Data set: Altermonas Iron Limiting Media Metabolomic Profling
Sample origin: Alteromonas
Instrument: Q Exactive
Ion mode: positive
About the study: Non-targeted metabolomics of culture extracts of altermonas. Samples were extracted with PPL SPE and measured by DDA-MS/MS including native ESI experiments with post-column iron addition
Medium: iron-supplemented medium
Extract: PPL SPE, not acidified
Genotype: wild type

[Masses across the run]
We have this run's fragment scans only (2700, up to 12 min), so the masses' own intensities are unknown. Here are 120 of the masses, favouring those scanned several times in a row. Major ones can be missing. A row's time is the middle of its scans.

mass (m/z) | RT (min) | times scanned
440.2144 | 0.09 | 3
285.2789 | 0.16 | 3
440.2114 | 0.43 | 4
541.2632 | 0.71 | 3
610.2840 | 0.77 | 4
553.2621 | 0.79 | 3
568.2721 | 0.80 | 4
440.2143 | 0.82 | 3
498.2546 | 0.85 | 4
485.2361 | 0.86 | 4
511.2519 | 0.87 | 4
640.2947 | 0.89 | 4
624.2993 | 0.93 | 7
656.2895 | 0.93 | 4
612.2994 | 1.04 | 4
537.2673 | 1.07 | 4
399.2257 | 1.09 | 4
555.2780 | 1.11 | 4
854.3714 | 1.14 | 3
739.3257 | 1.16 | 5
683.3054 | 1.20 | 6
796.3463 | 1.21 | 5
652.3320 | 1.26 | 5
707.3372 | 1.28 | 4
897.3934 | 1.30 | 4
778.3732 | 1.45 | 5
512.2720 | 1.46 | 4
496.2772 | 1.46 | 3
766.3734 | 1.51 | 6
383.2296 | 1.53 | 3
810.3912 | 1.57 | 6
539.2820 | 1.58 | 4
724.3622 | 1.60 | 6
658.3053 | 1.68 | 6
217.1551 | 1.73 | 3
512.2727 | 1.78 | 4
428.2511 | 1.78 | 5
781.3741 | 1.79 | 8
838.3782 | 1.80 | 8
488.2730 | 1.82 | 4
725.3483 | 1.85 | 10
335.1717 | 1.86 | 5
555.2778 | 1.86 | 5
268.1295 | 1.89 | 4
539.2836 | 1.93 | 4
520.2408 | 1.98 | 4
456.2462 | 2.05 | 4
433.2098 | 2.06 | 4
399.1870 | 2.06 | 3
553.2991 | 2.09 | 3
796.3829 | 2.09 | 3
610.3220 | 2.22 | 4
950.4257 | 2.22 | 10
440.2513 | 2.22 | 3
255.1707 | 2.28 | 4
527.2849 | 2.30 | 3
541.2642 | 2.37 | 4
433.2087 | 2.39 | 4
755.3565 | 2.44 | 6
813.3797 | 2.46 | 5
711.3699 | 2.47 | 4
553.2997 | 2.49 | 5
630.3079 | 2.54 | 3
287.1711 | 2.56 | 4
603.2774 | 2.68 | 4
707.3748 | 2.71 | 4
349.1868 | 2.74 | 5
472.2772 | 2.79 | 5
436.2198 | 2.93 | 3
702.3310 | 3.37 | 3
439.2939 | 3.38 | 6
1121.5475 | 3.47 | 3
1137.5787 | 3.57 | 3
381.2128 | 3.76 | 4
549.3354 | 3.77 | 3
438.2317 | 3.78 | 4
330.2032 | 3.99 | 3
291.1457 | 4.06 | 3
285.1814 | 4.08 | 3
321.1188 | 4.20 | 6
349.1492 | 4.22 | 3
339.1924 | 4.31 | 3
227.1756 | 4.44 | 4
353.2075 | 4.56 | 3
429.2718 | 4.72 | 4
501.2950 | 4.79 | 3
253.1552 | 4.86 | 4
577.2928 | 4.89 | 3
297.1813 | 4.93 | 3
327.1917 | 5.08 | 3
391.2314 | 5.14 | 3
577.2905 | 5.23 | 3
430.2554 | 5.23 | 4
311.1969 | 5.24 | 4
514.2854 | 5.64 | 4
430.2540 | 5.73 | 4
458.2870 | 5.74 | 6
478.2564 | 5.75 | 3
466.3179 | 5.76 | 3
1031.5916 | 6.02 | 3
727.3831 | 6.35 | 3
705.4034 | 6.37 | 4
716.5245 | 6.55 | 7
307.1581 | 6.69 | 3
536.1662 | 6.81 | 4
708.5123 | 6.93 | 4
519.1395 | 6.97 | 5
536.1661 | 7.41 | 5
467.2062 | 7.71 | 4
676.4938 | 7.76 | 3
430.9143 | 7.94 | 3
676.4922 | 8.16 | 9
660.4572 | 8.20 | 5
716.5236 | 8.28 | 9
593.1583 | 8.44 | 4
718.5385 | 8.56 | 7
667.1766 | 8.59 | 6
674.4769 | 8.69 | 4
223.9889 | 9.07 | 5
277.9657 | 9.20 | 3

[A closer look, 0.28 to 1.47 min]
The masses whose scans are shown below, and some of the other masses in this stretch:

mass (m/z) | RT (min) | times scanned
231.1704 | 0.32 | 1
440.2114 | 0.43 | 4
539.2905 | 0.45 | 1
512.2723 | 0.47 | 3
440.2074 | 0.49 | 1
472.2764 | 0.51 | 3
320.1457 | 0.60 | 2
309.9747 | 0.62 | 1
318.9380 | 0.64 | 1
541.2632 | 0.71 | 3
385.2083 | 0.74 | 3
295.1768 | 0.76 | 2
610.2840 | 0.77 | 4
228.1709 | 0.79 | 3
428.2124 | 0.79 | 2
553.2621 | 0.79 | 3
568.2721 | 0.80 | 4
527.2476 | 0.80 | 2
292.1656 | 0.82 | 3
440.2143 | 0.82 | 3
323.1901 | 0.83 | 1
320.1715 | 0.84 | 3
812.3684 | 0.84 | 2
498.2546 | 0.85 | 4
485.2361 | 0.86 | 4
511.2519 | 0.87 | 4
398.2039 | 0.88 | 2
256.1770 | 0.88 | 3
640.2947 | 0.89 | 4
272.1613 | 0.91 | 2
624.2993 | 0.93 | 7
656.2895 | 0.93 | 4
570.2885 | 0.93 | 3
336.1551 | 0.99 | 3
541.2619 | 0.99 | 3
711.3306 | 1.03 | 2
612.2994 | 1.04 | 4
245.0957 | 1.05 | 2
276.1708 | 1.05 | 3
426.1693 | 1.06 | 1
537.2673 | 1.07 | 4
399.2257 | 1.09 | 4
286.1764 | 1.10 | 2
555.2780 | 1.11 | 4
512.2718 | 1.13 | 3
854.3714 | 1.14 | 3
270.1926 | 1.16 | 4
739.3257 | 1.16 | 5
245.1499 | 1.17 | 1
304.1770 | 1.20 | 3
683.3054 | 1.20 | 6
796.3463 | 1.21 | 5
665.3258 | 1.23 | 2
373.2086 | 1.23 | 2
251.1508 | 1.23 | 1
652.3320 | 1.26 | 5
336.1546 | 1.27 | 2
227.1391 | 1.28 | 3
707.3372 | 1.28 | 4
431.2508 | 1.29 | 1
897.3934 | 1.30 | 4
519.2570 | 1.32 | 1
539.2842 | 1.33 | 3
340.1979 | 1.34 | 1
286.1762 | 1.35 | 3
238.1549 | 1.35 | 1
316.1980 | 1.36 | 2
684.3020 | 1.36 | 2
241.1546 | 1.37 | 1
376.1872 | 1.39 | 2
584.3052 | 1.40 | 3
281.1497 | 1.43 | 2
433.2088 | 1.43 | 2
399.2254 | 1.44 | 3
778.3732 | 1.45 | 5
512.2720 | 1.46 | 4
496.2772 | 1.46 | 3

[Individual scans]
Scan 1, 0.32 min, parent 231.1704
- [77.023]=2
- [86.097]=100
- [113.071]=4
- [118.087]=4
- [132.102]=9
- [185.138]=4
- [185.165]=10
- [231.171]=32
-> Tentatively H-Ile-Val-OH, CCC(C)C(N)C(=O)NC(C(=O)O)C(C)C or a related isomer (C11H22N2O3, [M+H]+). Class: Carboxylic acids and derivatives.
Candidates for C11H22N2O3 [M+H]+, with the chance of each: 0.25 H-Ile-Val-OH, CCC(C)C(N)C(=O)NC(C(=O)O)C(C)C | 0.06 Leucylvaline, CC(C)CC(N)C(=O)NC(C(=O)O)C(C)C | 0.69 something else
Assigned peaks: 231.171 C11H23N2O3+ (precursor) | 185.165 C10H21N2O+ (CH2O2 lost) | 132.102 C6H14NO2+ (C5H9NO lost) | 118.087 C5H12NO2+ | 113.071 C5H9N2O+ | 86.097 C5H12N+

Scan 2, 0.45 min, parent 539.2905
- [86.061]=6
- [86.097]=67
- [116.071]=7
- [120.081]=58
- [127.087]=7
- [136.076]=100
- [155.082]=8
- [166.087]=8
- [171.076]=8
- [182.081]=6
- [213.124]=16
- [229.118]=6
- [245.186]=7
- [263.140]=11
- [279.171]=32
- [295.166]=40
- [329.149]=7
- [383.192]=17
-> By mass alone: 171.076 C7H11N2O3+, 155.082 C7H11N2O2+, 136.076 C8H10NO+, 127.087 C6H11N2O+, 120.081 C8H10N+, 116.071 C5H10NO2+, 86.097 C5H12N+, 86.061 C4H8NO+. Often a marker: 136.076 (tyrosine immonium), 120.081 (phenylalanine immonium), 86.097 (leucine or isoleucine immonium); isomers are possible. Ranked ion formulas (unconfirmed): C34H39N2O4+, score 0.29; C26H43N4O6S+, score 0.13.

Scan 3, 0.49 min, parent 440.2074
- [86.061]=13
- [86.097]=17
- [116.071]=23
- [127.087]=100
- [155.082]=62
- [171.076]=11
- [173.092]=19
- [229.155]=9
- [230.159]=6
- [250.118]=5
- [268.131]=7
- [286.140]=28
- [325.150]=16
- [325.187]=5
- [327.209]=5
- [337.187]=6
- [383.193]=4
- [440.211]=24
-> By mass alone: 173.092 C7H13N2O3+, 171.076 C7H11N2O3+, 127.087 C6H11N2O+, 116.071 C5H10NO2+, 86.097 C5H12N+, 86.061 C4H8NO+. Often a marker: 86.097 (leucine or isoleucine immonium); isomers are possible.

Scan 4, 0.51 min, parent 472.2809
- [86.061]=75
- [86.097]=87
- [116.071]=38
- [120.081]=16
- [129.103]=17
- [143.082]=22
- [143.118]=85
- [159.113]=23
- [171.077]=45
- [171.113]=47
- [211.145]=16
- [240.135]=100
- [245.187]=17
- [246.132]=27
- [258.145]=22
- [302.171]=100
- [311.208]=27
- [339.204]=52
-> By mass alone: 171.077 C7H11N2O3+, 159.113 C7H15N2O2+, 143.118 C7H15N2O+, 129.103 C6H13N2O+, 120.081 C8H10N+, 116.071 C5H10NO2+, 86.097 C5H12N+, 86.061 C4H8NO+. Often a marker: 120.081 (phenylalanine immonium), 86.097 (leucine or isoleucine immonium); isomers are possible. Ranked ion formulas (unconfirmed): C26H38N3O5+, score 0.28.

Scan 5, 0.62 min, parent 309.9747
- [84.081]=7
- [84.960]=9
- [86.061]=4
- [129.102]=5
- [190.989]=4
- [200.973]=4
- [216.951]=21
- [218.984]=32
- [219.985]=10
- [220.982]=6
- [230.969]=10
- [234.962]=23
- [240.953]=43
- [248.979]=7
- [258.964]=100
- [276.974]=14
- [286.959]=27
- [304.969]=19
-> Likely inorganic or metal-containing ion.

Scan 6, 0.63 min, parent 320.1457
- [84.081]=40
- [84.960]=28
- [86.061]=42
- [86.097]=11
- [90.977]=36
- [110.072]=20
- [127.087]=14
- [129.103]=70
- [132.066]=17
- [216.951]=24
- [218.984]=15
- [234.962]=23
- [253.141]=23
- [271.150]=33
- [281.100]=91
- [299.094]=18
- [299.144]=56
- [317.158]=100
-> By mass alone: 132.066 C5H10NO3+, 129.103 C6H13N2O+, 127.087 C6H11N2O+, 86.097 C5H12N+, 86.061 C4H8NO+, 84.081 C5H10N+. Often a marker: 84.081 (lysine or pipecolate immonium); isomers are possible.

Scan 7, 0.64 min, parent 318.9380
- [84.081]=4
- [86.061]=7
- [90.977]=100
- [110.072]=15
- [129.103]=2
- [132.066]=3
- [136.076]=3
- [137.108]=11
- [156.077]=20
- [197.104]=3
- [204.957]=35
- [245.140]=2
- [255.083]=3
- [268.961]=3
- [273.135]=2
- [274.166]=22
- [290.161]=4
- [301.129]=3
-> By mass alone: 86.061 C4H8NO+.

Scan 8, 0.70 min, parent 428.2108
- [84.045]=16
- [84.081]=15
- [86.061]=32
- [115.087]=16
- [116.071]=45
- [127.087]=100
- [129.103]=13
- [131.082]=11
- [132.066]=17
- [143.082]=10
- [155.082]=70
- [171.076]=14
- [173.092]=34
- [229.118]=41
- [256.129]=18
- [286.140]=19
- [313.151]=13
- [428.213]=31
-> By mass alone: 173.092 C7H13N2O3+, 171.076 C7H11N2O3+, 143.082 C6H11N2O2+, 132.066 C5H10NO3+, 131.082 C5H11N2O2+, 129.103 C6H13N2O+, 127.087 C6H11N2O+, 116.071 C5H10NO2+, 115.087 C5H11N2O+, 86.061 C4H8NO+, 84.081 C5H10N+, 84.045 C4H6NO+. Often a marker: 84.045 (glutamate or glutamine fragment); isomers are possible.

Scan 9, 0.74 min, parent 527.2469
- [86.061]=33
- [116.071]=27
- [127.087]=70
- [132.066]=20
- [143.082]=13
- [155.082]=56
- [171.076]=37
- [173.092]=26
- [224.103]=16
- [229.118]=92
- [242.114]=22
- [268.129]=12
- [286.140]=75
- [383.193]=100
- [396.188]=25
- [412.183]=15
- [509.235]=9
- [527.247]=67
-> Ion formula probably C22H35N6O9+. This scan alone may not settle the call.
Assigned peaks: 527.247 C22H35N6O9+ (precursor) | 509.235 C22H33N6O8+ (H2O lost) | 412.183 C17H26N5O7+ | 396.188 C17H26N5O6+ | 383.193 C17H27N4O6+ | 286.140 C12H20N3O5+ | 268.129 C12H18N3O4+ | 242.114 C10H16N3O4+ | 229.118 C10H17N2O4+ | 224.103 C10H14N3O3+ | 173.092 C7H13N2O3+ | 171.076 C7H11N2O3+ | 155.082 C7H11N2O2+ | 143.082 C6H11N2O2+ | 132.066 C5H10NO3+ | 127.087 C6H11N2O+ | 116.071 C5H10NO2+ | 86.061 C4H8NO+

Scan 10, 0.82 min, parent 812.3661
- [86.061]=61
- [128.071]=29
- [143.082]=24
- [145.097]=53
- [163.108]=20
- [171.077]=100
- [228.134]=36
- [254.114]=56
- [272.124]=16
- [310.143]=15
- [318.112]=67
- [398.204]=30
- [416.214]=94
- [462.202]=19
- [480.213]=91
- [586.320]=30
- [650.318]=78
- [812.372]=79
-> By mass alone: 171.077 C7H11N2O3+, 163.108 C6H15N2O3+, 145.097 C6H13N2O2+, 143.082 C6H11N2O2+, 128.071 C6H10NO2+, 86.061 C4H8NO+.

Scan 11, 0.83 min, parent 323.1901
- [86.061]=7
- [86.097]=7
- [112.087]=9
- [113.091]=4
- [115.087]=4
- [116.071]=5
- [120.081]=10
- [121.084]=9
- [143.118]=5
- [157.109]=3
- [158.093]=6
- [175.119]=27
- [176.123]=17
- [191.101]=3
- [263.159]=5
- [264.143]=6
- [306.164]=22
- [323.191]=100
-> Precursor loses NH3 to 306.164. By mass alone: 157.109 C6H13N4O+, 120.081 C8H10N+, 116.071 C5H10NO2+, 115.087 C5H11N2O+, 86.097 C5H12N+, 86.061 C4H8NO+. Often a marker: 120.081 (phenylalanine immonium), 86.097 (leucine or isoleucine immonium); isomers are possible.

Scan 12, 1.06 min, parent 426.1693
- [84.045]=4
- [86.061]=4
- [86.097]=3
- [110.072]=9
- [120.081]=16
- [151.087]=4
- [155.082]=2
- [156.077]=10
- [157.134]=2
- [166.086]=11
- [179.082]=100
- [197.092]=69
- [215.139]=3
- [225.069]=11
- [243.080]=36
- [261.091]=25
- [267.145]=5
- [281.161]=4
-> By mass alone: 156.077 C6H10N3O2+, 120.081 C8H10N+. Often a marker: 120.081 (phenylalanine immonium); isomers are possible. Ranked ion formulas (unconfirmed): C19H28N3O6S+, score 0.29; C22H25ClN5O2+, score 0.10.

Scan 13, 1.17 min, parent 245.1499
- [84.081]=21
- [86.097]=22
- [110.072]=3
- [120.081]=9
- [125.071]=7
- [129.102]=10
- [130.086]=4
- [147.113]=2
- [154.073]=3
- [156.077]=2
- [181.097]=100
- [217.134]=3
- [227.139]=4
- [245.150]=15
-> C11H21N2O4+; most likely C11H20N2O4 as [M+H]+. No structure assigned.
Assigned peaks: 245.150 C11H21N2O4+ (precursor) | 227.139 C11H19N2O3+ (H2O lost) | 181.097 C9H13N2O2+ | 130.086 C6H12NO2+ | 129.102 C6H13N2O+ | 125.071 C6H9N2O+ | 120.081 C8H10N+ | 86.097 C5H12N+ | 84.081 C5H10N+

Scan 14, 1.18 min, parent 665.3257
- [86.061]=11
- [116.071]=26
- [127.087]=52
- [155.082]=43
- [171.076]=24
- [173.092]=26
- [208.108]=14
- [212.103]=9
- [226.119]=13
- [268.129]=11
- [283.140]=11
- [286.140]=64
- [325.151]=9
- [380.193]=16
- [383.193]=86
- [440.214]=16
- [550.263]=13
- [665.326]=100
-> C29H45N8O10+; most likely C29H44N8O10 as [M+H]+. No structure assigned. Class: Polypeptides.
Candidates for C29H44N8O10 [M+H]+, with the chance of each: 0.15 CC(NC(=O)C1CCCN1C(=O)CN)C(=O)NCC(=O)N1CCCC1C(=O)N1CC(O)CC1C(=O)NCC(=O)N1CCCC1C(=O)O (in silico) | 0.85 something else
Assigned peaks: 665.326 C29H45N8O10+ (precursor) | 440.214 C19H30N5O7+ | 286.140 C12H20N3O5+ | 268.129 C12H18N3O4+ | 226.119 C10H16N3O3+ | 212.103 C9H14N3O3+ | 208.108 C10H14N3O2+ | 173.092 C7H13N2O3+ | 171.076 C7H11N2O3+ | 155.082 C7H11N2O2+ | 127.087 C6H11N2O+ | 116.071 C5H10NO2+ | 86.061 C4H8NO+

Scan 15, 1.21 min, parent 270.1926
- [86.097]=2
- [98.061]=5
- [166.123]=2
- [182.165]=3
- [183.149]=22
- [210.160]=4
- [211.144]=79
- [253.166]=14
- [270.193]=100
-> C12H24N5O2+; most likely C12H23N5O2 as [M+H]+. No structure assigned. Class: Carboxylic acids and derivatives.
Candidates for C12H23N5O2 [M+H]+, with the chance of each: 0.44 cyclo(L-Leu-Arg), CC(C)CC1NC(=O)C(CCCNC(=N)N)NC1=O | 0.07 CCC(C)C1NC(=O)C(CCCNC(=N)N)NC1=O (in silico) | 0.49 something else
Assigned peaks: 270.193 C12H24N5O2+ (precursor) | 253.166 C12H21N4O2+ (NH3 lost) | 211.144 C11H19N2O2+ (CH5N3 lost) | 210.160 C11H20N3O+ (CH4N2O lost) | 183.149 C10H19N2O+ (C2H5N3O lost) | 98.061 C5H8NO+

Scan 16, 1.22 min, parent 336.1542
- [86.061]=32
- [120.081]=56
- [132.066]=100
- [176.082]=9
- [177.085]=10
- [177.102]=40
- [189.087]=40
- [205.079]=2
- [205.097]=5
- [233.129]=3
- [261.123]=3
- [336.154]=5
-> C16H22N3O5+; most likely C16H21N3O5 as [M+H]+. No structure assigned. Class: Carboxylic acids and derivatives.
Candidates for C16H21N3O5 [M+H]+, with the chance of each: 0.21 NC(Cc1ccccc1)C(=O)NCC(=O)N1CC(O)CC1C(=O)O (in silico) | 0.79 something else
Assigned peaks: 336.154 C16H22N3O5+ (precursor) | 205.097 C11H13N2O2+ | 189.087 C7H13N2O4+ | 177.102 C10H13N2O+ | 176.082 C9H10N3O+ | 132.066 C5H10NO3+ | 120.081 C8H10N+ | 86.061 C4H8NO+

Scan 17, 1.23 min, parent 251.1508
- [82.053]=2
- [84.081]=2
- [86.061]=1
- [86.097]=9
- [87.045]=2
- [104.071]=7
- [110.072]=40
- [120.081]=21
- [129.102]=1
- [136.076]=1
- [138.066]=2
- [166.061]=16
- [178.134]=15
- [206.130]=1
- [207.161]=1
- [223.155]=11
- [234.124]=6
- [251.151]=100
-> Ion formula probably C12H19N4O2+.
Assigned peaks: 251.151 C12H19N4O2+ (precursor) | 234.124 C12H16N3O2+ (NH3 lost) | 223.155 C11H19N4O+ (CO lost) | 178.134 C10H16N3+ (C2H3NO2 lost) | 166.061 C7H8N3O2+ (C5H11N lost) | 138.066 C6H8N3O+ | 120.081 C8H10N+ | 110.072 C5H8N3+ | 104.071 C4H10NO2+ | 87.045 C4H7O2+ | 86.097 C5H12N+ | 84.081 C5H10N+

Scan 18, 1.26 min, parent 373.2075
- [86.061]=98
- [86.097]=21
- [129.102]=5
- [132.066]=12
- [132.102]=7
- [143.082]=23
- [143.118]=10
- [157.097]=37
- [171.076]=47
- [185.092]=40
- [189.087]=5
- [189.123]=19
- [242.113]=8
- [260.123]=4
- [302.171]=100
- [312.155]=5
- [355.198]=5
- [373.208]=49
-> C16H29N4O6+; most likely C16H28N4O6 as [M+H]+. No structure assigned. Class: Carboxylic acids and derivatives.
Candidates for C16H28N4O6 [M+H]+, with the chance of each: 0.09 CC(C)CC(NC(=O)CNC(=O)C1CC(O)CN1C(=O)C(C)N)C(=O)O (in silico) | 0.03 CCC(C)C(NC(=O)CNC(=O)C1CC(O)CN1C(=O)C(C)N)C(=O)O (in silico) | 0.88 something else
Assigned peaks: 373.208 C16H29N4O6+ (precursor) | 355.198 C16H27N4O5+ (H2O lost) | 312.155 C14H22N3O5+ (C2H7NO lost) | 302.171 C13H24N3O5+ (C3H5NO lost) | 260.123 C10H18N3O5+ | 242.113 C10H16N3O4+ | 189.123 C8H17N2O3+ | 189.087 C7H13N2O4+ | 185.092 C8H13N2O3+ | 171.076 C7H11N2O3+ | 157.097 C7H13N2O2+ | 143.118 C7H15N2O+ | 143.082 C6H11N2O2+ | 132.102 C6H14NO2+ | 132.066 C5H10NO3+ | 129.102 C6H13N2O+ | 86.097 C5H12N+ | 86.061 C4H8NO+

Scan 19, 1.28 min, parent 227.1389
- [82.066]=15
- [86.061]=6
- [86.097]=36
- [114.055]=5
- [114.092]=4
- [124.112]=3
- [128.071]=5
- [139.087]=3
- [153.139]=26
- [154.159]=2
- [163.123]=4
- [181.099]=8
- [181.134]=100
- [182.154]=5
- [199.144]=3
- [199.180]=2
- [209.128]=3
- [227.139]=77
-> Composition C11H19N2O3+; not identified further. Class: Carboxylic acids and derivatives.
Assigned peaks: 227.139 C11H19N2O3+ (precursor) | 181.134 C10H17N2O+ (CH2O2 lost) | 153.139 C9H17N2+ (C2H2O3 lost) | 128.071 C6H10NO2+ (C5H9NO lost) | 114.055 C5H8NO2+ | 86.097 C5H12N+ | 86.061 C4H8NO+ | 82.066 C5H8N+

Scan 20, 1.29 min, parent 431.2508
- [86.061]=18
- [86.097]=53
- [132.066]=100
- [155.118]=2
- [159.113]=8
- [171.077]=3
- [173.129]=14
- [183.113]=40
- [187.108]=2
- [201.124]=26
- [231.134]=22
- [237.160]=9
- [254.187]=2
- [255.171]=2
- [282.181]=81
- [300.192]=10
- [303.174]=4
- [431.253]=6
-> C19H35N4O7+; most likely C19H34N4O7 as [M+H]+. No structure assigned. Class: Carboxylic acids and derivatives.
Assigned peaks: 431.253 C19H35N4O7+ (precursor) | 300.192 C14H26N3O4+ | 282.181 C14H24N3O3+ | 237.160 C13H21N2O2+ | 231.134 C10H19N2O4+ | 201.124 C9H17N2O3+ | 183.113 C9H15N2O2+ | 173.129 C8H17N2O2+ | 159.113 C7H15N2O2+ | 132.066 C5H10NO3+ | 86.097 C5H12N+ | 86.061 C4H8NO+

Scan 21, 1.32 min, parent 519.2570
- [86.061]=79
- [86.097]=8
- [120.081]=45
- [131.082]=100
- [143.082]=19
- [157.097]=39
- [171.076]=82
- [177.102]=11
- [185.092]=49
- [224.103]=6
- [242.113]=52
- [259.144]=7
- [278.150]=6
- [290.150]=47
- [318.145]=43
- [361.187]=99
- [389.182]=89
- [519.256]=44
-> C24H35N6O7+; most likely C24H34N6O7 as [M+H]+. No structure assigned.
Assigned peaks: 519.256 C24H35N6O7+ (precursor) | 389.182 C19H25N4O5+ | 361.187 C18H25N4O4+ | 318.145 C16H20N3O4+ | 290.150 C15H20N3O3+ | 278.150 C14H20N3O3+ | 259.144 C15H19N2O2+ | 242.113 C10H16N3O4+ | 224.103 C10H14N3O3+ | 185.092 C8H13N2O3+ | 177.102 C10H13N2O+ | 171.076 C7H11N2O3+ | 157.097 C7H13N2O2+ | 143.082 C6H11N2O2+ | 131.082 C5H11N2O2+ | 120.081 C8H10N+ | 86.097 C5H12N+ | 86.061 C4H8NO+

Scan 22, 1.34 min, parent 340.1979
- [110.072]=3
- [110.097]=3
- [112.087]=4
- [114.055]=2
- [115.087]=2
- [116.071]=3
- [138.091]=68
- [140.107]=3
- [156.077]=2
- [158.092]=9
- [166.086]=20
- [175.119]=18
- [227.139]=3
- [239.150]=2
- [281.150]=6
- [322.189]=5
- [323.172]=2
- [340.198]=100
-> C15H26N5O4+; most likely C15H25N5O4 as [M+H]+. No structure assigned.
Assigned peaks: 340.198 C15H26N5O4+ (precursor) | 322.189 C15H24N5O3+ (H2O lost) | 281.150 C14H21N2O4+ (CH5N3 lost) | 227.139 C11H19N2O3+ | 175.119 C6H15N4O2+ | 166.086 C9H12NO2+ | 158.092 C6H12N3O2+ | 138.091 C8H12NO+ | 116.071 C5H10NO2+ | 112.087 C5H10N3+ | 110.097 C7H12N+ | 110.072 C5H8N3+

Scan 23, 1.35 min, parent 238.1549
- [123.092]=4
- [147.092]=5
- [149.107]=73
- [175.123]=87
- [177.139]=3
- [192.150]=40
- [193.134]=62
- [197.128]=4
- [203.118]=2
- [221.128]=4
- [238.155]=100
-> C12H20N3O2+; most likely C12H19N3O2 as [M+H]+. No structure assigned. Class: Carboxylic acids and derivatives.
Assigned peaks: 238.155 C12H20N3O2+ (precursor) | 221.128 C12H17N2O2+ (NH3 lost) | 197.128 C10H17N2O2+ (C2H3N lost) | 193.134 C11H17N2O+ (CH3NO lost) | 192.150 C11H18N3+ (CH2O2 lost) | 175.123 C11H15N2+ (CH5NO2 lost) | 149.107 C9H13N2+ (C3H7NO2 lost) | 147.092 C9H11N2+ (C3H9NO2 lost) | 123.092 C7H11N2+

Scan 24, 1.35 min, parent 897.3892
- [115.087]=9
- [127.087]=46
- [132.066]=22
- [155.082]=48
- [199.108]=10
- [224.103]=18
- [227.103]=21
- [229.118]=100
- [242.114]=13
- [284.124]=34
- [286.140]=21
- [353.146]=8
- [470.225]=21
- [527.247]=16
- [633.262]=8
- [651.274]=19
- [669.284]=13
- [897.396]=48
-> C37H57N10O16+; most likely C37H56N10O16 as [M+H]+. No structure assigned.
Assigned peaks: 897.396 C37H57N10O16+ (precursor) | 286.140 C12H20N3O5+ | 242.114 C10H16N3O4+ | 229.118 C10H17N2O4+ | 227.103 C10H15N2O4+ | 224.103 C10H14N3O3+ | 199.108 C9H15N2O3+ | 155.082 C7H11N2O2+ | 132.066 C5H10NO3+ | 127.087 C6H11N2O+ | 115.087 C5H11N2O+

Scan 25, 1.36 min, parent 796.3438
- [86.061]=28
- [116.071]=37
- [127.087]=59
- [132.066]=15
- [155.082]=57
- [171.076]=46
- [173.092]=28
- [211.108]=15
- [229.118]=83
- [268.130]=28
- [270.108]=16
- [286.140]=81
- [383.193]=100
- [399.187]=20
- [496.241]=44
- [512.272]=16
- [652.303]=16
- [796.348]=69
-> By mass alone: 173.092 C7H13N2O3+, 171.076 C7H11N2O3+, 132.066 C5H10NO3+, 127.087 C6H11N2O+, 116.071 C5H10NO2+, 86.061 C4H8NO+.

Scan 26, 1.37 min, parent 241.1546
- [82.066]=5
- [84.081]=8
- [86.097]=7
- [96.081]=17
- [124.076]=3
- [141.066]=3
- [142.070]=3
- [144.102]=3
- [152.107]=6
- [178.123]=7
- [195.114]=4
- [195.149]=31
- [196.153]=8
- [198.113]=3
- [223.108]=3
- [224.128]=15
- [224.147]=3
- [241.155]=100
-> C12H21N2O3+; most likely C12H20N2O3 as [M+H]+. No structure assigned. Class: Carboxylic acids and derivatives.
Candidates for C12H20N2O3 [M+H]+, with the chance of each: 0.12 CCC(C)C(NC(=O)C1CCC=CN1)C(=O)O (in silico) | 0.05 CCC(C)C(NC(=O)C(C)=C1CNC1)C(=O)O | 0.04 CC(C(=O)NC(CC(C)C)C(=O)O)=C1CNC1 | 0.03 C=C1CNC(C(=O)NC(C(=O)O)C(C)CC)C1 (in silico) | 0.76 something else
Assigned peaks: 241.155 C12H21N2O3+ (precursor) | 224.128 C12H18NO3+ (NH3 lost) | 198.113 C10H16NO3+ (C2H5N lost) | 195.149 C11H19N2O+ (CH2O2 lost) | 195.114 C10H15N2O2+ (C2H6O lost) | 178.123 C11H16NO+ (CH5NO2 lost) | 152.107 C9H14NO+ (C3H7NO2 lost) | 144.102 C7H14NO2+ (C5H7NO lost) | 141.066 C6H9N2O2+ | 124.076 C7H10NO+ | 96.081 C6H10N+ | 86.097 C5H12N+ | 84.081 C5H10N+ | 82.066 C5H8N+

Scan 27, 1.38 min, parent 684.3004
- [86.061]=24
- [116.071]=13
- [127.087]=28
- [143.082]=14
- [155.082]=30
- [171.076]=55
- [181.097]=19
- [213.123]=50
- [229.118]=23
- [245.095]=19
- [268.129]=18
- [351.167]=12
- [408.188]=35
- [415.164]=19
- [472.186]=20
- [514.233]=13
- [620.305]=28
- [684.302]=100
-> C29H46N7O10S+; most likely C29H45N7O10S as [M+H]+. No structure assigned.
Assigned peaks: 684.302 C29H46N7O10S+ (precursor) | 620.305 C28H42N7O9+ (CH4OS lost) | 268.129 C12H18N3O4+ | 229.118 C10H17N2O4+ | 213.123 C10H17N2O3+ | 181.097 C9H13N2O2+ | 171.076 C7H11N2O3+ | 155.082 C7H11N2O2+ | 143.082 C6H11N2O2+ | 127.087 C6H11N2O+ | 116.071 C5H10NO2+ | 86.061 C4H8NO+

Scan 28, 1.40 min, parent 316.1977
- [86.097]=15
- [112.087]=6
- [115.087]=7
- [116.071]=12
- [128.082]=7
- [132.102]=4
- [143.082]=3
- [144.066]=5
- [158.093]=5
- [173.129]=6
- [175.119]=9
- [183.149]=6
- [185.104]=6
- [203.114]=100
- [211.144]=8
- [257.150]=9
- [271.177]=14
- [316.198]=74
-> C13H26N5O4+; most likely C13H25N5O4 as [M+H]+. No structure assigned. Class: Carboxylic acids and derivatives.
Assigned peaks: 316.198 C13H26N5O4+ (precursor) | 271.177 C12H23N4O3+ (CH3NO lost) | 257.150 C12H21N2O4+ (CH5N3 lost) | 211.144 C11H19N2O2+ | 203.114 C7H15N4O3+ | 185.104 C7H13N4O2+ | 183.149 C10H19N2O+ | 175.119 C6H15N4O2+ | 173.129 C8H17N2O2+ | 158.093 C6H12N3O2+ | 144.066 C6H10NO3+ | 132.102 C6H14NO2+ | 128.082 C5H10N3O+ | 116.071 C5H10NO2+ | 115.087 C5H11N2O+ | 112.087 C5H10N3+ | 86.097 C5H12N+

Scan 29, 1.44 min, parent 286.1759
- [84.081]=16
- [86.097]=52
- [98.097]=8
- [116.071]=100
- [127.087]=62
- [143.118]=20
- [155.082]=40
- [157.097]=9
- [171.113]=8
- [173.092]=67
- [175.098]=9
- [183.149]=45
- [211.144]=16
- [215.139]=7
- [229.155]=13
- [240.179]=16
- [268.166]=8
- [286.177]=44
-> C13H24N3O4+; most likely C13H23N3O4 as [M+H]+. No structure assigned.
Candidates for C13H23N3O4 [M+H]+, with the chance of each: 0.21 CC(C)CC(N)C(=O)NCC(=O)N1CCCC1C(=O)O | 0.12 Gly-Leu-Pro, CC(C)CC(NC(=O)CN)C(=O)N1CCCC1C(=O)O | 0.05 Ile-Gly-Pro, CCC(C)C(N)C(=O)NCC(=O)N1CCCC1C(=O)O | 0.62 something else
Assigned peaks: 286.177 C13H24N3O4+ (precursor) | 268.166 C13H22N3O3+ (H2O lost) | 229.155 C11H21N2O3+ (C2H3NO lost) | 215.139 C10H19N2O3+ (C3H5NO lost) | 211.144 C11H19N2O2+ (C2H5NO2 lost) | 183.149 C10H19N2O+ | 173.092 C7H13N2O3+ | 171.113 C8H15N2O2+ | 157.097 C7H13N2O2+ | 155.082 C7H11N2O2+ | 143.118 C7H15N2O+ | 127.087 C6H11N2O+ | 116.071 C5H10NO2+ | 98.097 C6H12N+ | 86.097 C5H12N+ | 84.081 C5H10N+

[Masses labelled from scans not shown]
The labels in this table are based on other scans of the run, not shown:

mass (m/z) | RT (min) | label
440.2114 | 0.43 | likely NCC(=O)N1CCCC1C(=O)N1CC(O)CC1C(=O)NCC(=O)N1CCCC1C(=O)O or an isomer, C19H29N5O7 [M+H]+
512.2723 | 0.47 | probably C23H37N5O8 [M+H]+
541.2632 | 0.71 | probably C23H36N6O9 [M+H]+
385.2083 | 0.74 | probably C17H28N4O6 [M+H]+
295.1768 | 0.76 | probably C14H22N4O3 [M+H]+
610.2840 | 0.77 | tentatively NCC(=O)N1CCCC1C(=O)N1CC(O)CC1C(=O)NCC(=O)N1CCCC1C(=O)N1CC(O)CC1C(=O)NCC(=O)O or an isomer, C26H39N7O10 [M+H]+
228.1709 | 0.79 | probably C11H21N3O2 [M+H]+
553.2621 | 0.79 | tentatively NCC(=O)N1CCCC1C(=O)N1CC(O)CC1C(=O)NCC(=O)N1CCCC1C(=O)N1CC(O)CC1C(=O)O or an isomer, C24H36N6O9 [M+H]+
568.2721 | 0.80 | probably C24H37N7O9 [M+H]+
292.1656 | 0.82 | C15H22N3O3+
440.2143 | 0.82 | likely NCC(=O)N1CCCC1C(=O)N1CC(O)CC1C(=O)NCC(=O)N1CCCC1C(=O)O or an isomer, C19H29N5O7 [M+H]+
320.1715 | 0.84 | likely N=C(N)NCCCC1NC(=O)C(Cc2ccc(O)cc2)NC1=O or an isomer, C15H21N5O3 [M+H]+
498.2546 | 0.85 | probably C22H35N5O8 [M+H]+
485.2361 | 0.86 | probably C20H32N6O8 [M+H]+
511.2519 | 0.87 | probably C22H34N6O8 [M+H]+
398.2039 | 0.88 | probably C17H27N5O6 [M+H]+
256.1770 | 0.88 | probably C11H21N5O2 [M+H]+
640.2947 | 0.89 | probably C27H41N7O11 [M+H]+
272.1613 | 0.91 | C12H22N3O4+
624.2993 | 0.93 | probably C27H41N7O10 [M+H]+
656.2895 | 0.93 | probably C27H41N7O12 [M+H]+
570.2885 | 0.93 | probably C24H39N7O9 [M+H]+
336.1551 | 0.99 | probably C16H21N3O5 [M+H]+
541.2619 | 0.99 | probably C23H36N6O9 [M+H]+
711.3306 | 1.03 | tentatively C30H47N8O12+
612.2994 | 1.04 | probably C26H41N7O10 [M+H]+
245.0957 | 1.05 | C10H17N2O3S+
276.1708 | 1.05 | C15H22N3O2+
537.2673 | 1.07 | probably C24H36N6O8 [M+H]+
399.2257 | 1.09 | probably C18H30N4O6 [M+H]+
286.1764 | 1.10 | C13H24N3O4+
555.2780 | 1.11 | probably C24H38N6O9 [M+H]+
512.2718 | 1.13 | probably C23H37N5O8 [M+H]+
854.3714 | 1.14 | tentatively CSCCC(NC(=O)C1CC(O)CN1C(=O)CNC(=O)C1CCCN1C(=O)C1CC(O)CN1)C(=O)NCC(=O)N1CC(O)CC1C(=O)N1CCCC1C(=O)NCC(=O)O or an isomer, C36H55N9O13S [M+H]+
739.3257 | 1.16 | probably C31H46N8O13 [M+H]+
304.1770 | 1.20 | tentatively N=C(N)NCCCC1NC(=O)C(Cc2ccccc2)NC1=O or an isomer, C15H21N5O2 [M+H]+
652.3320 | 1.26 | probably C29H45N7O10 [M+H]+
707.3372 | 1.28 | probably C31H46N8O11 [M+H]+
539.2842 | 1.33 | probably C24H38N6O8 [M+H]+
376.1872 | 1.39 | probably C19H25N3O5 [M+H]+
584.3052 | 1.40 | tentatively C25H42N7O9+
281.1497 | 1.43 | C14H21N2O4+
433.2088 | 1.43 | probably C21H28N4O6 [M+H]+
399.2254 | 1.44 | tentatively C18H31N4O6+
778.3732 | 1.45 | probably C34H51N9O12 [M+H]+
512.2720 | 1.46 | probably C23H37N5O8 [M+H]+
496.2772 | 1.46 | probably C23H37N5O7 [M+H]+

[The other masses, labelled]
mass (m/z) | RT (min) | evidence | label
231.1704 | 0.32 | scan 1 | tentatively H-Ile-Val-OH or an isomer, C11H22N2O3 [M+H]+
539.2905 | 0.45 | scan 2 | not assigned
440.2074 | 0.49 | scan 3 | not assigned
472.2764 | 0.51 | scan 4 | not assigned
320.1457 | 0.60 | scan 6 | not assigned
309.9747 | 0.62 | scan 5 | probably an inorganic or metal-containing ion
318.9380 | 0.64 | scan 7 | not assigned
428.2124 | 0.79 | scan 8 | not assigned
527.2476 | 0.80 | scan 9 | tentatively C22H35N6O9+
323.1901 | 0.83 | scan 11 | not assigned
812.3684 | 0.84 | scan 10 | not assigned
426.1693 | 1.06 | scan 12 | not assigned
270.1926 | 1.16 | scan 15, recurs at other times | probably C12H23N5O2 [M+H]+ (perhaps background, or a peak's tail)
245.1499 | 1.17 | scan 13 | probably C11H20N2O4 [M+H]+
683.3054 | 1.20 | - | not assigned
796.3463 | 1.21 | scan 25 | not assigned
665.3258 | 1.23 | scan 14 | probably C29H44N8O10 [M+H]+
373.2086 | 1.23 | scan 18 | probably C16H28N4O6 [M+H]+
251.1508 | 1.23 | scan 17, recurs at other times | tentatively C12H19N4O2+ (perhaps background, or a peak's tail)
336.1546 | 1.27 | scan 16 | probably C16H21N3O5 [M+H]+
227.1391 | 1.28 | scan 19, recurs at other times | C11H19N2O3+ (perhaps background, or a peak's tail)
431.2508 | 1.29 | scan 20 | probably C19H34N4O7 [M+H]+
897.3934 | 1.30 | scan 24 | probably C37H56N10O16 [M+H]+
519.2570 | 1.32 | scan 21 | probably C24H34N6O7 [M+H]+
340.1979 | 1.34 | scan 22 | probably C15H25N5O4 [M+H]+
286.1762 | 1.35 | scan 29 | probably C13H23N3O4 [M+H]+
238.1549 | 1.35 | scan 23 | probably C12H19N3O2 [M+H]+
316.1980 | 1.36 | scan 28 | probably C13H25N5O4 [M+H]+
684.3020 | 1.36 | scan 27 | probably C29H45N7O10S [M+H]+
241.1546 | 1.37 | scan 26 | probably C12H20N2O3 [M+H]+